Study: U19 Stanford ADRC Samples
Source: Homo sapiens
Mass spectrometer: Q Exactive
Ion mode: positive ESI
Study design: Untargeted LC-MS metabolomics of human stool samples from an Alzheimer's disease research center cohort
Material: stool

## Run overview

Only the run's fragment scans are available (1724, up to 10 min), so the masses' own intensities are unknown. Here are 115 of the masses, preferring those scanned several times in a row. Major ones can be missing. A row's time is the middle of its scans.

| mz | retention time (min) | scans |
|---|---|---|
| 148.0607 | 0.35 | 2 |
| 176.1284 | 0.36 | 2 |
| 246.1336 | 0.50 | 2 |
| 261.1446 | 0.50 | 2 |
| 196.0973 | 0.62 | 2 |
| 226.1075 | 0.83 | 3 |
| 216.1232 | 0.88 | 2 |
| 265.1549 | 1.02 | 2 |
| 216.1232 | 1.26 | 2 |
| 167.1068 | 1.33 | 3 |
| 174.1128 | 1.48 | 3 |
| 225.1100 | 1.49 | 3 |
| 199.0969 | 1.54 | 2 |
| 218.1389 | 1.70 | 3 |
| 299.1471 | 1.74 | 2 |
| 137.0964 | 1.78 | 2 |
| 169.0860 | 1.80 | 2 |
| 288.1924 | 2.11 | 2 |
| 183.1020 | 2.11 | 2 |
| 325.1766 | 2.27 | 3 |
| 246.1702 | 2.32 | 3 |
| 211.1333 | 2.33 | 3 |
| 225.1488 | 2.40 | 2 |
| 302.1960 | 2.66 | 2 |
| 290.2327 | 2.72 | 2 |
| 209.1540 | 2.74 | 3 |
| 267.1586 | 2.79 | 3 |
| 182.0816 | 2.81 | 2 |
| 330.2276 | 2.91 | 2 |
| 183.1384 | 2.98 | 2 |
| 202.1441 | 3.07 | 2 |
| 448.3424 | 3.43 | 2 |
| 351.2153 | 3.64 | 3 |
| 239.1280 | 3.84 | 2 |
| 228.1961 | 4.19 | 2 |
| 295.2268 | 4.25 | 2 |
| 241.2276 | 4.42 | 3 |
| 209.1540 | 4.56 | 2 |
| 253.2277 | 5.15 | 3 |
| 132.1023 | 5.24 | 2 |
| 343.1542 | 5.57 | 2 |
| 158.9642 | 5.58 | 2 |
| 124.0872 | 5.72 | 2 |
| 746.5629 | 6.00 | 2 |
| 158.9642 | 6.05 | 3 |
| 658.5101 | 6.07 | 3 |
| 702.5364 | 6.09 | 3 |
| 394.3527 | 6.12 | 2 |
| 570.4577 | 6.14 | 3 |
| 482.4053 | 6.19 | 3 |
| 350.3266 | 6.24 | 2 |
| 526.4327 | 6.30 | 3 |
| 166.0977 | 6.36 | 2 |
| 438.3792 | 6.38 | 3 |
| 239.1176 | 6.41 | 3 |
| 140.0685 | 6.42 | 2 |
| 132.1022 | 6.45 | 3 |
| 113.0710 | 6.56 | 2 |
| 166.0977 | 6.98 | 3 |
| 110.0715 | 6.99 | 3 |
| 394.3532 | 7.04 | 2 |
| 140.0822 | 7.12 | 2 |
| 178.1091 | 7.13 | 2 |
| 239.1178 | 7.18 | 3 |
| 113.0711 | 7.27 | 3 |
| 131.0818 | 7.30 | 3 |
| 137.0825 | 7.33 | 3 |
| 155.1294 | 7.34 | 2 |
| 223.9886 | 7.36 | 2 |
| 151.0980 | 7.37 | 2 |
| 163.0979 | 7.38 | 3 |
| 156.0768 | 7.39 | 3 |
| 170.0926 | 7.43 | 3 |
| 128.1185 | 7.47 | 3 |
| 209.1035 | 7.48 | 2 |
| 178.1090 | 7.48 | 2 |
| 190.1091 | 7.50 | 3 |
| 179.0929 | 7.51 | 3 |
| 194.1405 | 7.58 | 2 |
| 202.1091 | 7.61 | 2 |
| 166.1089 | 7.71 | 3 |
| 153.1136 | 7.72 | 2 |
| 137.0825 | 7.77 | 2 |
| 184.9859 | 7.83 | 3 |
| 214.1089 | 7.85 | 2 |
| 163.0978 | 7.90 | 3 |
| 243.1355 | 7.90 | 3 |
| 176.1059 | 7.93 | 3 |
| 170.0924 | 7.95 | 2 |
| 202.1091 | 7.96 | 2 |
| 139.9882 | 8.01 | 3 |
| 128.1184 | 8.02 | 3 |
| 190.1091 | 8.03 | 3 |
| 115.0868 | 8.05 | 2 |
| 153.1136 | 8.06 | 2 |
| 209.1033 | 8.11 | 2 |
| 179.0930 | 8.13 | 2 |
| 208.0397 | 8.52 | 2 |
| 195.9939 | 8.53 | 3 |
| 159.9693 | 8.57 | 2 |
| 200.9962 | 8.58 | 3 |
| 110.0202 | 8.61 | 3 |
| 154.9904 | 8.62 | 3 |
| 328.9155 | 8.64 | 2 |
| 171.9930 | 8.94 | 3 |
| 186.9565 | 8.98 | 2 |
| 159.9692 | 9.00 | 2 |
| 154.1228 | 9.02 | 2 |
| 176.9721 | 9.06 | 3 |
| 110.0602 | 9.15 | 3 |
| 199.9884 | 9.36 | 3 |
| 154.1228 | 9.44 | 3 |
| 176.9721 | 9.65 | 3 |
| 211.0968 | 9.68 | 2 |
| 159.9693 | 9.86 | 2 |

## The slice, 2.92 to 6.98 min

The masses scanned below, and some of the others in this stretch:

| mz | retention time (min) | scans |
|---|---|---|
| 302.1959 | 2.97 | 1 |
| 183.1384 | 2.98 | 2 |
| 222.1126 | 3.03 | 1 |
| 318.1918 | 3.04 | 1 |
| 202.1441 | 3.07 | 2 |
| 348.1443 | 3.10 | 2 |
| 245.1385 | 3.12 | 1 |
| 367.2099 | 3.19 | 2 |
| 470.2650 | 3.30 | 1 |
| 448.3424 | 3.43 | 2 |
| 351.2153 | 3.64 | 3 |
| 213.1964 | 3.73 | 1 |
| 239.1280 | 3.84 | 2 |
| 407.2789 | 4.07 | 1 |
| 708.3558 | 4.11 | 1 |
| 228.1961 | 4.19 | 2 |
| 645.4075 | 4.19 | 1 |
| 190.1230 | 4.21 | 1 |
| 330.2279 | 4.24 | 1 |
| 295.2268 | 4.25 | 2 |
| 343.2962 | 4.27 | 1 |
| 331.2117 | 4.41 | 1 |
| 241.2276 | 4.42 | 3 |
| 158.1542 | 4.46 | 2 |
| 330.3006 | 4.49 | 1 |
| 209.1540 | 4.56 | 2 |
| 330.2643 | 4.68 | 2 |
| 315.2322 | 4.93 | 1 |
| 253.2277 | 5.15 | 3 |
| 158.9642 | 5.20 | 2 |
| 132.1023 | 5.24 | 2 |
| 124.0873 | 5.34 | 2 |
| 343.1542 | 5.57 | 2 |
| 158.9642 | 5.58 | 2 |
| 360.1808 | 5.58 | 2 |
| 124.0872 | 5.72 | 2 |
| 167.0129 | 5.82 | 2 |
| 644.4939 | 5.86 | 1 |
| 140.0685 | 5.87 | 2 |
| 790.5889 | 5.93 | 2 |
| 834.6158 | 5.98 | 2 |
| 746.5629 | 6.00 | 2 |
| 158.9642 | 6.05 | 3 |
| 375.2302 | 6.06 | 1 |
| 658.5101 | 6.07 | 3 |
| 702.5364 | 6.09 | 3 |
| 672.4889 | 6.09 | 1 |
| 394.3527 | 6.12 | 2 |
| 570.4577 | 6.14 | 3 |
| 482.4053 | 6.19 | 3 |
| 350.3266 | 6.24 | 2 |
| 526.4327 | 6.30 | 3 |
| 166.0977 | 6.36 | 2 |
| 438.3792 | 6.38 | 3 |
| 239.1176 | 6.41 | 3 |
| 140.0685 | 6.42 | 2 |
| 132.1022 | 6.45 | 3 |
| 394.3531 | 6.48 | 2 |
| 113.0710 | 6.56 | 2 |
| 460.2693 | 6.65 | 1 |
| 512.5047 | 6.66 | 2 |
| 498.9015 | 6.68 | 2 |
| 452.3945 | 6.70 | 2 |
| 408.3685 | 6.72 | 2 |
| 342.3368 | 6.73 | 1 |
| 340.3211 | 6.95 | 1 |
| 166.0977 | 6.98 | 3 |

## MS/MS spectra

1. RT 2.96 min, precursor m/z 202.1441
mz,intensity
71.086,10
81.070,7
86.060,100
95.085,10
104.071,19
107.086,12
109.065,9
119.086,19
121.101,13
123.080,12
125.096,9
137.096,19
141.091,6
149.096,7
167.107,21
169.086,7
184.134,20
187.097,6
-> Likely formula C10H19NO3 ([M+H]+, ion C10H20NO3+).
Peak formulas, by exact mass:
  71.086 C5H11+
  81.070 C6H9+
  86.060 C4H8NO+
  95.085 C7H11+
  104.071 C4H10NO2+ (C6H10O lost)
  107.086 C8H11+
  109.065 C7H9O+
  119.086 C9H11+
  121.101 C9H13+
  123.080 C8H11O+
  125.096 C8H13O+ (C2H7NO2 lost)
  137.096 C9H13O+
  141.091 C8H13O2+ (C2H7NO lost)
  149.096 C10H13O+ (2 H2O + NH3 lost)
  167.107 C10H15O2+ (H2O + NH3 lost)
  184.134 C10H18NO2+ (H2O lost)

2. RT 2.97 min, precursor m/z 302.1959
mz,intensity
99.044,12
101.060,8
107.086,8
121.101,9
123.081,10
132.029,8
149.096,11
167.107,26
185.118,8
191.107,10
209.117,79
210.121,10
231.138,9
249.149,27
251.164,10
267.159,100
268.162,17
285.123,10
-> Likely formula C15H24O5 ([M+NH4]+, ion C15H28NO5+).
Peak formulas, by exact mass:
  99.044 C5H7O2+
  101.060 C5H9O2+
  107.086 C8H11+
  121.101 C9H13+
  123.081 C8H11O+
  149.096 C10H13O+
  167.107 C10H15O2+
  185.118 C10H17O3+
  191.107 C12H15O2+
  209.117 C12H17O3+
  231.138 C15H19O2+
  249.149 C15H21O3+ (2 H2O + NH3 lost)
  267.159 C15H23O4+ (H2O + NH3 lost)

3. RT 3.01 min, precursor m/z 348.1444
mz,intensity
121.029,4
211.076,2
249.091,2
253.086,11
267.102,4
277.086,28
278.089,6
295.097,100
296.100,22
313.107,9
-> Composition C18H22NO6+; not identified further.
Peak formulas, by exact mass:
  253.086 C16H13O3+
  267.102 C17H15O3+
  277.086 C18H13O3+
  295.097 C18H15O4+ (2 H2O + NH3 lost)
  313.107 C18H17O5+ (H2O + NH3 lost)

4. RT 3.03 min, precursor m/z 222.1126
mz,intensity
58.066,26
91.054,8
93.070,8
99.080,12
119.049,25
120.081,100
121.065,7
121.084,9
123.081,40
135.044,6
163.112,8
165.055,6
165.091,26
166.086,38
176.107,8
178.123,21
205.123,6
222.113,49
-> Composition C12H16NO3+; not identified further.
Peak formulas, by exact mass:
  58.066 C3H8N+
  91.054 C7H7+
  93.070 C7H9+
  99.080 C6H11O+
  119.049 C8H7O+
  120.081 C8H10N+
  121.065 C8H9O+
  123.081 C8H11O+ (C4H5NO2 lost)
  135.044 C8H7O2+ (C4H9NO lost)
  163.112 C11H15O+ (CHNO2 lost)
  165.055 C9H9O3+ (C3H7N lost)
  165.091 C10H13O2+ (C2H3NO lost)
  166.086 C9H12NO2+ (C3H4O lost)
  176.107 C11H14NO+ (CH2O2 lost)
  178.123 C11H16NO+ (CO2 lost)
  222.113 C12H16NO3+ precursor

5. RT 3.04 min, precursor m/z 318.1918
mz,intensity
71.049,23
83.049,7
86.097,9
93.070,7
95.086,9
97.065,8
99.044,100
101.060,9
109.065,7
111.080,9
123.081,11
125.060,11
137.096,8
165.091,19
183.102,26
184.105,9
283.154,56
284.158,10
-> Likely formula C15H24O6 ([M+NH4]+, ion C15H28NO6+).
Peak formulas, by exact mass:
  71.049 C4H7O+
  83.049 C5H7O+
  93.070 C7H9+
  95.086 C7H11+
  97.065 C6H9O+
  99.044 C5H7O2+
  101.060 C5H9O2+
  109.065 C7H9O+
  111.080 C7H11O+
  123.081 C8H11O+
  125.060 C7H9O2+
  137.096 C9H13O+
  165.091 C10H13O2+
  183.102 C10H15O3+
  283.154 C15H23O5+ (H2O + NH3 lost)

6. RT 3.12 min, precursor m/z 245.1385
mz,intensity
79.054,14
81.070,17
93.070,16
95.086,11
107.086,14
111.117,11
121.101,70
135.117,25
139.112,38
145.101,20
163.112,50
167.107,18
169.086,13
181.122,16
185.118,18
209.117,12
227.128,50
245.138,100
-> Composition C12H21O5+; not identified further.
Peak formulas, by exact mass:
  79.054 C6H7+
  81.070 C6H9+
  93.070 C7H9+
  95.086 C7H11+
  107.086 C8H11+
  111.117 C8H15+
  121.101 C9H13+
  135.117 C10H15+
  139.112 C9H15O+
  145.101 C11H13+
  163.112 C11H15O+
  167.107 C10H15O2+ (C2H6O3 lost)
  169.086 C9H13O3+ (C3H8O2 lost)
  181.122 C11H17O2+ (CH2O2 + H2O lost)
  185.118 C10H17O3+ (C2H4O2 lost)
  209.117 C12H17O3+ (2 H2O lost)
  227.128 C12H19O4+ (H2O lost)
  245.138 C12H21O5+ precursor

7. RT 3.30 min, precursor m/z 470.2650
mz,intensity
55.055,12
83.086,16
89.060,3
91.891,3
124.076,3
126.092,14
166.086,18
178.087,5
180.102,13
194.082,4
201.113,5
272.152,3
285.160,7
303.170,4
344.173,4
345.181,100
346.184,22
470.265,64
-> Composition C26H36N3O5+; not identified further. Possibly formed in the source.
Peak formulas, by exact mass:
  55.055 C4H7+
  83.086 C6H11+
  126.092 C7H12NO+
  166.086 C9H12NO2+
  178.087 C10H12NO2+
  180.102 C10H14NO2+
  194.082 C10H12NO3+
  201.113 C10H17O4+
  285.160 C17H21N2O2+
  345.181 C19H25N2O4+
  470.265 C26H36N3O5+ precursor

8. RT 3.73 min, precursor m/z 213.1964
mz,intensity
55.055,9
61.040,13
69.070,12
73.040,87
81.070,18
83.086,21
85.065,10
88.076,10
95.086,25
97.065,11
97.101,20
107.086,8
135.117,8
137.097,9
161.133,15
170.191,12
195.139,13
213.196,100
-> Likely formula C12H24N2O ([M+H]+, ion C12H25N2O+).
Candidates for C12H24N2O [M+H]+, with the chance of each:
  C=CCCCCCCCCCNC(N)=O (in silico) 0.20
  not listed 0.80
Peak formulas, by exact mass:
  55.055 C4H7+
  69.070 C5H9+
  73.040 C2H5N2O+
  81.070 C6H9+
  83.086 C6H11+
  85.065 C5H9O+
  88.076 C4H10NO+
  95.086 C7H11+
  97.065 C6H9O+
  97.101 C7H13+
  107.086 C8H11+
  135.117 C10H15+
  170.191 C11H24N+ (HNCO lost)
  213.196 C12H25N2O+ precursor

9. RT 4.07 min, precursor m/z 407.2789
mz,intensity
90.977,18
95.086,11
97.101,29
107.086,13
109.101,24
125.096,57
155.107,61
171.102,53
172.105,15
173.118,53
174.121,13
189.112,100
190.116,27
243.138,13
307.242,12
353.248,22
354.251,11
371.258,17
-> Ion formula probably C24H39O5+.
Peak formulas, by exact mass:
  95.086 C7H11+
  97.101 C7H13+
  107.086 C8H11+
  109.101 C8H13+
  125.096 C8H13O+
  155.107 C9H15O2+
  171.102 C9H15O3+
  173.118 C9H17O3+
  189.112 C9H17O4+
  307.242 C23H31+
  353.248 C24H33O2+ (3 H2O lost)
  371.258 C24H35O3+ (2 H2O lost)

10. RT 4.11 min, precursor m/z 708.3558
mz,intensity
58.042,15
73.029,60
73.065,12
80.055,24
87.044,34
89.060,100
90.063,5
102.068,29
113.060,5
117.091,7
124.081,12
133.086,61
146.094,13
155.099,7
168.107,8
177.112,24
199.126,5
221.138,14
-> Low-mass fragments fit 133.086 C6H13O3+, 117.091 C6H13O2+, 89.060 C4H9O2+, 87.044 C4H7O2+, 73.065 C4H9O+, 73.029 C3H5O2+. Often a marker: 133.086 (polyethylene glycol unit), 89.060 (polyethylene glycol unit); isomers are possible. Formula: undetermined. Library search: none.

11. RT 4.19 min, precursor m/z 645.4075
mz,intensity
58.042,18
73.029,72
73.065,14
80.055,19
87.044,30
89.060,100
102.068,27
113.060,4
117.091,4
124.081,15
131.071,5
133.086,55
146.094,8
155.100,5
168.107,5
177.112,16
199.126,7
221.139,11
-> Low-mass fragments fit 133.086 C6H13O3+, 89.060 C4H9O2+, 87.044 C4H7O2+, 73.065 C4H9O+, 73.029 C3H5O2+. Often a marker: 133.086 (polyethylene glycol unit), 89.060 (polyethylene glycol unit); isomers are possible. Formula: undetermined. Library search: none.

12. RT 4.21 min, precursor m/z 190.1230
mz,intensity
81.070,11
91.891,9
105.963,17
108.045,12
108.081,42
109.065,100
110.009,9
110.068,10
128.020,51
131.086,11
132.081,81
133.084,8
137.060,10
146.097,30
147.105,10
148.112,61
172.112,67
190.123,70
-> Likely formula C12H15NO ([M+H]+, ion C12H16NO+).
Peak formulas, by exact mass:
  81.070 C6H9+
  108.045 C6H6NO+ (C6H10 lost)
  108.081 C7H10N+ (C5H6O lost)
  109.065 C7H9O+ (C5H7N lost)
  131.086 C10H11+ (C2H5NO lost)
  132.081 C9H10N+ (C3H6O lost)
  146.097 C10H12N+ (C2H4O lost)
  148.112 C10H14N+ (C2H2O lost)
  172.112 C12H14N+ (H2O lost)
  190.123 C12H16NO+ precursor

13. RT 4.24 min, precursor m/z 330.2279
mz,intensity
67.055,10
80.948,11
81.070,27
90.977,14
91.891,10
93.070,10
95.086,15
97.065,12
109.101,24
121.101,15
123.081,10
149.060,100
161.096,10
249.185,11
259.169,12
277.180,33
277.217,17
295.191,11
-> Composition C17H32NO5+; not identified further.
Candidates for C17H28O5 [M+NH4]+, with the chance of each:
  Methynolide, CCC1OC(=O)C(C)C(O)C(C)CC(C)C(=O)C=CC1(C)O 0.08
  4beta-acetoxy-9beta-10beta-15alpha-trihydroxyprobotrydial, CC(=O)OC1CC(C)C2C(O)C(O)C3(C)CC(C)(C)C1C23O 0.03
  not listed 0.89
Peak formulas, by exact mass:
  67.055 C5H7+
  81.070 C6H9+
  93.070 C7H9+
  95.086 C7H11+
  97.065 C6H9O+
  109.101 C8H13+
  121.101 C9H13+
  123.081 C8H11O+
  149.060 C9H9O2+
  161.096 C11H13O+
  249.185 C16H25O2+
  259.169 C17H23O2+
  277.180 C17H25O3+ (2 H2O + NH3 lost)
  295.191 C17H27O4+ (H2O + NH3 lost)

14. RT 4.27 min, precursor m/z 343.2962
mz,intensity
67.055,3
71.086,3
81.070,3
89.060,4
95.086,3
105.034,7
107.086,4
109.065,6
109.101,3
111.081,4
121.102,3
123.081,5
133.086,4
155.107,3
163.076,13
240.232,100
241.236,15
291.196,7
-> Level 3: C19H39N2O3 | [M]+ | Lauramidopropyl betaine or isomer | C(CCCCCCCCC)CC(=O)NCCC[N+](C)(C)CC(=O)O Chain, branch and double-bond positions are not determined. (Organic acids and derivatives > Carboxylic acids and derivatives).
Peak formulas, by exact mass:
  67.055 C5H7+
  71.086 C5H11+
  95.086 C7H11+
  109.101 C8H13+
  240.232 C15H30NO+

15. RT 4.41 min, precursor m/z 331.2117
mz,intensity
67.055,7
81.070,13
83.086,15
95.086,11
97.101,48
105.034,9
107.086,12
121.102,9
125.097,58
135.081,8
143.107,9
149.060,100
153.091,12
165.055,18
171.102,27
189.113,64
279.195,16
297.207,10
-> Likely formula C17H30O6 ([M+H]+, ion C17H31O6+).
Peak formulas, by exact mass:
  67.055 C5H7+
  81.070 C6H9+
  83.086 C6H11+
  95.086 C7H11+
  97.101 C7H13+
  105.034 C7H5O+
  107.086 C8H11+
  121.102 C9H13+
  125.097 C8H13O+
  135.081 C9H11O+
  143.107 C8H15O2+
  149.060 C9H9O2+
  153.091 C9H13O2+
  165.055 C9H9O3+
  171.102 C9H15O3+
  189.113 C9H17O4+

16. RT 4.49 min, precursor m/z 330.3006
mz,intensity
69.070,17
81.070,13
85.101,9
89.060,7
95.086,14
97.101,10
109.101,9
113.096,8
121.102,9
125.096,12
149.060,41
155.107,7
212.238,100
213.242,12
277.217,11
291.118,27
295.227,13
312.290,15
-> Likely formula C19H39NO3 ([M+H]+, ion C19H40NO3+).
Peak formulas, by exact mass:
  69.070 C5H9+
  81.070 C6H9+
  85.101 C6H13+
  95.086 C7H11+
  97.101 C7H13+
  109.101 C8H13+
  113.096 C7H13O+
  121.102 C9H13+
  125.096 C8H13O+
  155.107 C9H15O2+
  212.238 C14H30N+
  312.290 C19H38NO2+ (H2O lost)

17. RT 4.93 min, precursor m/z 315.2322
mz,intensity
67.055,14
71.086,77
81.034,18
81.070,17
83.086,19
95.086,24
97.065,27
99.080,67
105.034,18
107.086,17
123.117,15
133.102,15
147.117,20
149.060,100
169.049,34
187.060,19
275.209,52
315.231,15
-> Composition C21H31O2+; not identified further.
Peak formulas, by exact mass:
  67.055 C5H7+
  71.086 C5H11+
  81.034 C5H5O+
  81.070 C6H9+
  83.086 C6H11+
  95.086 C7H11+
  97.065 C6H9O+
  99.080 C6H11O+
  105.034 C7H5O+
  107.086 C8H11+
  123.117 C9H15+
  133.102 C10H13+
  147.117 C11H15+
  149.060 C9H9O2+
  315.231 C21H31O2+ precursor

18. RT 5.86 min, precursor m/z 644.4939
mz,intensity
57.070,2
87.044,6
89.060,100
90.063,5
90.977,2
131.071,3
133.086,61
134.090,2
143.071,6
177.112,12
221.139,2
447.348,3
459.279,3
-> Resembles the [M+NH4]+ spectrum of Polidocanol (CCCCCCCCCCCCOCCOCCOCCOCCOCCOCCOCCOCCOCCO, m/z 600.4681); the precursor differs by +C2H4O. Formula C32H66O11, [M+NH4]+. The link is tentative.
Peak formulas, by exact mass:
  57.070 C4H9+
  87.044 C4H7O2+
  89.060 C4H9O2+
  131.071 C6H11O3+
  133.086 C6H13O3+
  177.112 C8H17O4+
  221.139 C10H21O5+

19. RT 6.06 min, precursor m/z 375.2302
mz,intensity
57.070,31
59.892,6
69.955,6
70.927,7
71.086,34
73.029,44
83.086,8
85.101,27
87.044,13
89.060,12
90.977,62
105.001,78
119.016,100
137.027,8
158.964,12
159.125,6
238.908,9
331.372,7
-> Ion formula probably C21H36KO3+. Another ion of the same compound would help confirm this. Some main peaks are unassigned, so the spectrum may be mixed.

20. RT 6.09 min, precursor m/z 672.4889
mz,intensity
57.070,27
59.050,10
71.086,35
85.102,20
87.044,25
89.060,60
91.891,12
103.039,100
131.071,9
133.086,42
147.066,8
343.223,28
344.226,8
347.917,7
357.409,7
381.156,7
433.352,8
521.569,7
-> Likely formula C33H66O12 ([M+NH4]+, ion C33H70NO12+). Class: Carboxylic acids and derivatives.
Candidates for C33H66O12 [M+NH4]+, with the chance of each:
  CCCCCCCCCCCCCOCCOCCOCCOCCOCCOCCOCCOCCOCCOCC(=O)O 0.52
  not listed 0.48
Peak formulas, by exact mass:
  57.070 C4H9+
  59.050 C3H7O+
  71.086 C5H11+
  85.102 C6H13+
  87.044 C4H7O2+
  89.060 C4H9O2+
  103.039 C4H7O3+
  131.071 C6H11O3+
  133.086 C6H13O3+
  147.066 C6H11O4+
  433.352 C24H49O6+

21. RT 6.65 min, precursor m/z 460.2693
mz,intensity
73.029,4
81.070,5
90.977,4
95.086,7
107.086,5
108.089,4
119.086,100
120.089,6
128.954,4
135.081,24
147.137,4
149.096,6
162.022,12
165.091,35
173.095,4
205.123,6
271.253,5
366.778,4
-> Composition C26H38NO6+; not identified further.
Peak formulas, by exact mass:
  73.029 C3H5O2+
  81.070 C6H9+
  95.086 C7H11+
  107.086 C8H11+
  119.086 C9H11+
  135.081 C9H11O+
  149.096 C10H13O+
  165.091 C10H13O2+
  205.123 C13H17O2+

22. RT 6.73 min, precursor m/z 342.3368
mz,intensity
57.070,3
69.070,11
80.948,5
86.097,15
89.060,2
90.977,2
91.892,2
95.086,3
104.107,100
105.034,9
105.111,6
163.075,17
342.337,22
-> Likely formula C21H43NO2 ([M+H]+, ion C21H44NO2+).
Peak formulas, by exact mass:
  69.070 C5H9+
  86.097 C5H12N+
  104.107 C5H14NO+
  342.337 C21H44NO2+ precursor

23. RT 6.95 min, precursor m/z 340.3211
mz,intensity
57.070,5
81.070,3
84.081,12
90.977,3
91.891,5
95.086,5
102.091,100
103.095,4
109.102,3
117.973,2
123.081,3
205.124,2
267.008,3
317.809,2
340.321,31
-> Composition C21H42NO2+; not identified further.
Peak formulas, by exact mass:
  57.070 C4H9+
  84.081 C5H10N+
  95.086 C7H11+
  102.091 C5H12NO+
  340.321 C21H42NO2+ precursor

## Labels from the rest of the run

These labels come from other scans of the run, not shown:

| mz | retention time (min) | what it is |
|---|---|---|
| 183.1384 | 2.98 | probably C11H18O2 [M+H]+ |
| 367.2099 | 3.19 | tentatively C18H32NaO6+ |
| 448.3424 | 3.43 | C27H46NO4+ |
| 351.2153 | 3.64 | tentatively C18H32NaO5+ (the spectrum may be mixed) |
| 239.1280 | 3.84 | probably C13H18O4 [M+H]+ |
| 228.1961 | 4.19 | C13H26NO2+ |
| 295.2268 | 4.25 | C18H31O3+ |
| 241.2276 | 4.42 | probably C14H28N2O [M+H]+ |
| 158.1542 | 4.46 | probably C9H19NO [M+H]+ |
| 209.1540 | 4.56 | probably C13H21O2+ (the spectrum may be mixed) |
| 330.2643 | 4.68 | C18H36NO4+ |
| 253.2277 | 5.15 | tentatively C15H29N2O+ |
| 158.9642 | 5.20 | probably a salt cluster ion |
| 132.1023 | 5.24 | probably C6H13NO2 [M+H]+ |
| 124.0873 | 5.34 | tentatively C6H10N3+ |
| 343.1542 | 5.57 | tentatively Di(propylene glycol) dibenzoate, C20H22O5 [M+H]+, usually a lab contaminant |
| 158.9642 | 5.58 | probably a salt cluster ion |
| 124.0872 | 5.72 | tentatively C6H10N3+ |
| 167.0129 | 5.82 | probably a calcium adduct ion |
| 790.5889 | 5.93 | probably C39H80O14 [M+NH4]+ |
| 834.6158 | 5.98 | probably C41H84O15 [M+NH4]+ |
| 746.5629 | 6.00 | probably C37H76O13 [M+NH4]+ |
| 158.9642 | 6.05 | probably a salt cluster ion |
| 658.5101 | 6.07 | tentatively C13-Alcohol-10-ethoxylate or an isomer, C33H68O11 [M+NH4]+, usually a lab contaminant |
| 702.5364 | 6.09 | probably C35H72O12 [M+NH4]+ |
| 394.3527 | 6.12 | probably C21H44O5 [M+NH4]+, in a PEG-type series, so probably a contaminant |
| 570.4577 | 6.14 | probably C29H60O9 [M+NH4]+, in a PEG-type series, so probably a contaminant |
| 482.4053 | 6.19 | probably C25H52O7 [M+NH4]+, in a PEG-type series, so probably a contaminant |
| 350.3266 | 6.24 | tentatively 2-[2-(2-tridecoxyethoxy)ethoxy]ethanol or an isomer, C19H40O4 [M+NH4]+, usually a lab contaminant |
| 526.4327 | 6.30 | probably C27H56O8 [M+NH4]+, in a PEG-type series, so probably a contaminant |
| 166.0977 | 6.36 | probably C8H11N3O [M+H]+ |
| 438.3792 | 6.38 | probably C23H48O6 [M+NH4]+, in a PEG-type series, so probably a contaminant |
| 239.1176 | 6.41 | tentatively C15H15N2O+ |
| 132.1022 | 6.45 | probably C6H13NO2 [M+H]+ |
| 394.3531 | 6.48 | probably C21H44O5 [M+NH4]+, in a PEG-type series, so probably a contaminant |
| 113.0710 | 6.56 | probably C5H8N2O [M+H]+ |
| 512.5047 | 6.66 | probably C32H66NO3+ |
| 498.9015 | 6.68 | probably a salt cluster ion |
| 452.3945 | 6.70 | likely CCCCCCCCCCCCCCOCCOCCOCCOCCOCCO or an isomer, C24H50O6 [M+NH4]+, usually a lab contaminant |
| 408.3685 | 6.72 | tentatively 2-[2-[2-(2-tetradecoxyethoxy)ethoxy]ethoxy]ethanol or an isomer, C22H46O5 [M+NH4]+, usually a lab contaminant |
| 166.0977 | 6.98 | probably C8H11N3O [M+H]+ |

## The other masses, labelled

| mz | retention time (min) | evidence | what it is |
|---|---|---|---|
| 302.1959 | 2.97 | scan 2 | probably C15H24O5 [M+NH4]+ |
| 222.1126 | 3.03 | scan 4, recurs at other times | C12H16NO3+ (perhaps background, or a peak's tail) |
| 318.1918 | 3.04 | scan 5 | probably C15H24O6 [M+NH4]+ |
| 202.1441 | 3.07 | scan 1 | probably C10H19NO3 [M+H]+ |
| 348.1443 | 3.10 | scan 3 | C18H22NO6+ |
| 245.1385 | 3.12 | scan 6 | C12H21O5+ |
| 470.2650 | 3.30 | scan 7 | probably C26H36N3O5+ |
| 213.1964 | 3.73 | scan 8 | probably C12H24N2O [M+H]+ |
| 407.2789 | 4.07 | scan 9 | tentatively C24H39O5+ |
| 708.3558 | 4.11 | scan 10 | not assigned |
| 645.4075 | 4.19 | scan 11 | not assigned |
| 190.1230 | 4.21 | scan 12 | probably C12H15NO [M+H]+ |
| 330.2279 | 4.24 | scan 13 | C17H32NO5+ |
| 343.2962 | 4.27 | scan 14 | tentatively Lauramidopropyl betaine or an isomer, C19H39N2O3 [M]+, usually a lab contaminant |
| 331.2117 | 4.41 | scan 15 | probably C17H30O6 [M+H]+ |
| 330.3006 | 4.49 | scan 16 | probably C19H39NO3 [M+H]+ |
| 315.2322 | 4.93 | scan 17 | C21H31O2+ |
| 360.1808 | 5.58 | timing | probably [M+NH4]+ of the molecule that gives 343.1542 (tentatively Di(propylene glycol) dibenzoate), usually a lab contaminant |
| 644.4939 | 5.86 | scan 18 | probably C32H66O11 [M+NH4]+, in a PEG-type series, so probably a contaminant |
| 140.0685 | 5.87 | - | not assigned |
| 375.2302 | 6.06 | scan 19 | tentatively C21H36KO3+ (the spectrum may be mixed) |
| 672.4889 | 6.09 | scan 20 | probably C33H66O12 [M+NH4]+, in a PEG-type series, so probably a contaminant |
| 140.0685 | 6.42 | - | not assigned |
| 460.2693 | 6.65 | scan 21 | C26H38NO6+ |
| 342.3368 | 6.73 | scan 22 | probably C21H43NO2 [M+H]+ |
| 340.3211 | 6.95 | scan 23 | C21H42NO2+ |

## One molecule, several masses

- At 5.57 min, 2 masses probably come from one molecule, tentatively Di(propylene glycol) dibenzoate (C20H22O5), usually a lab contaminant: 343.1542 [M+H]+ and 360.1808 [M+NH4]+.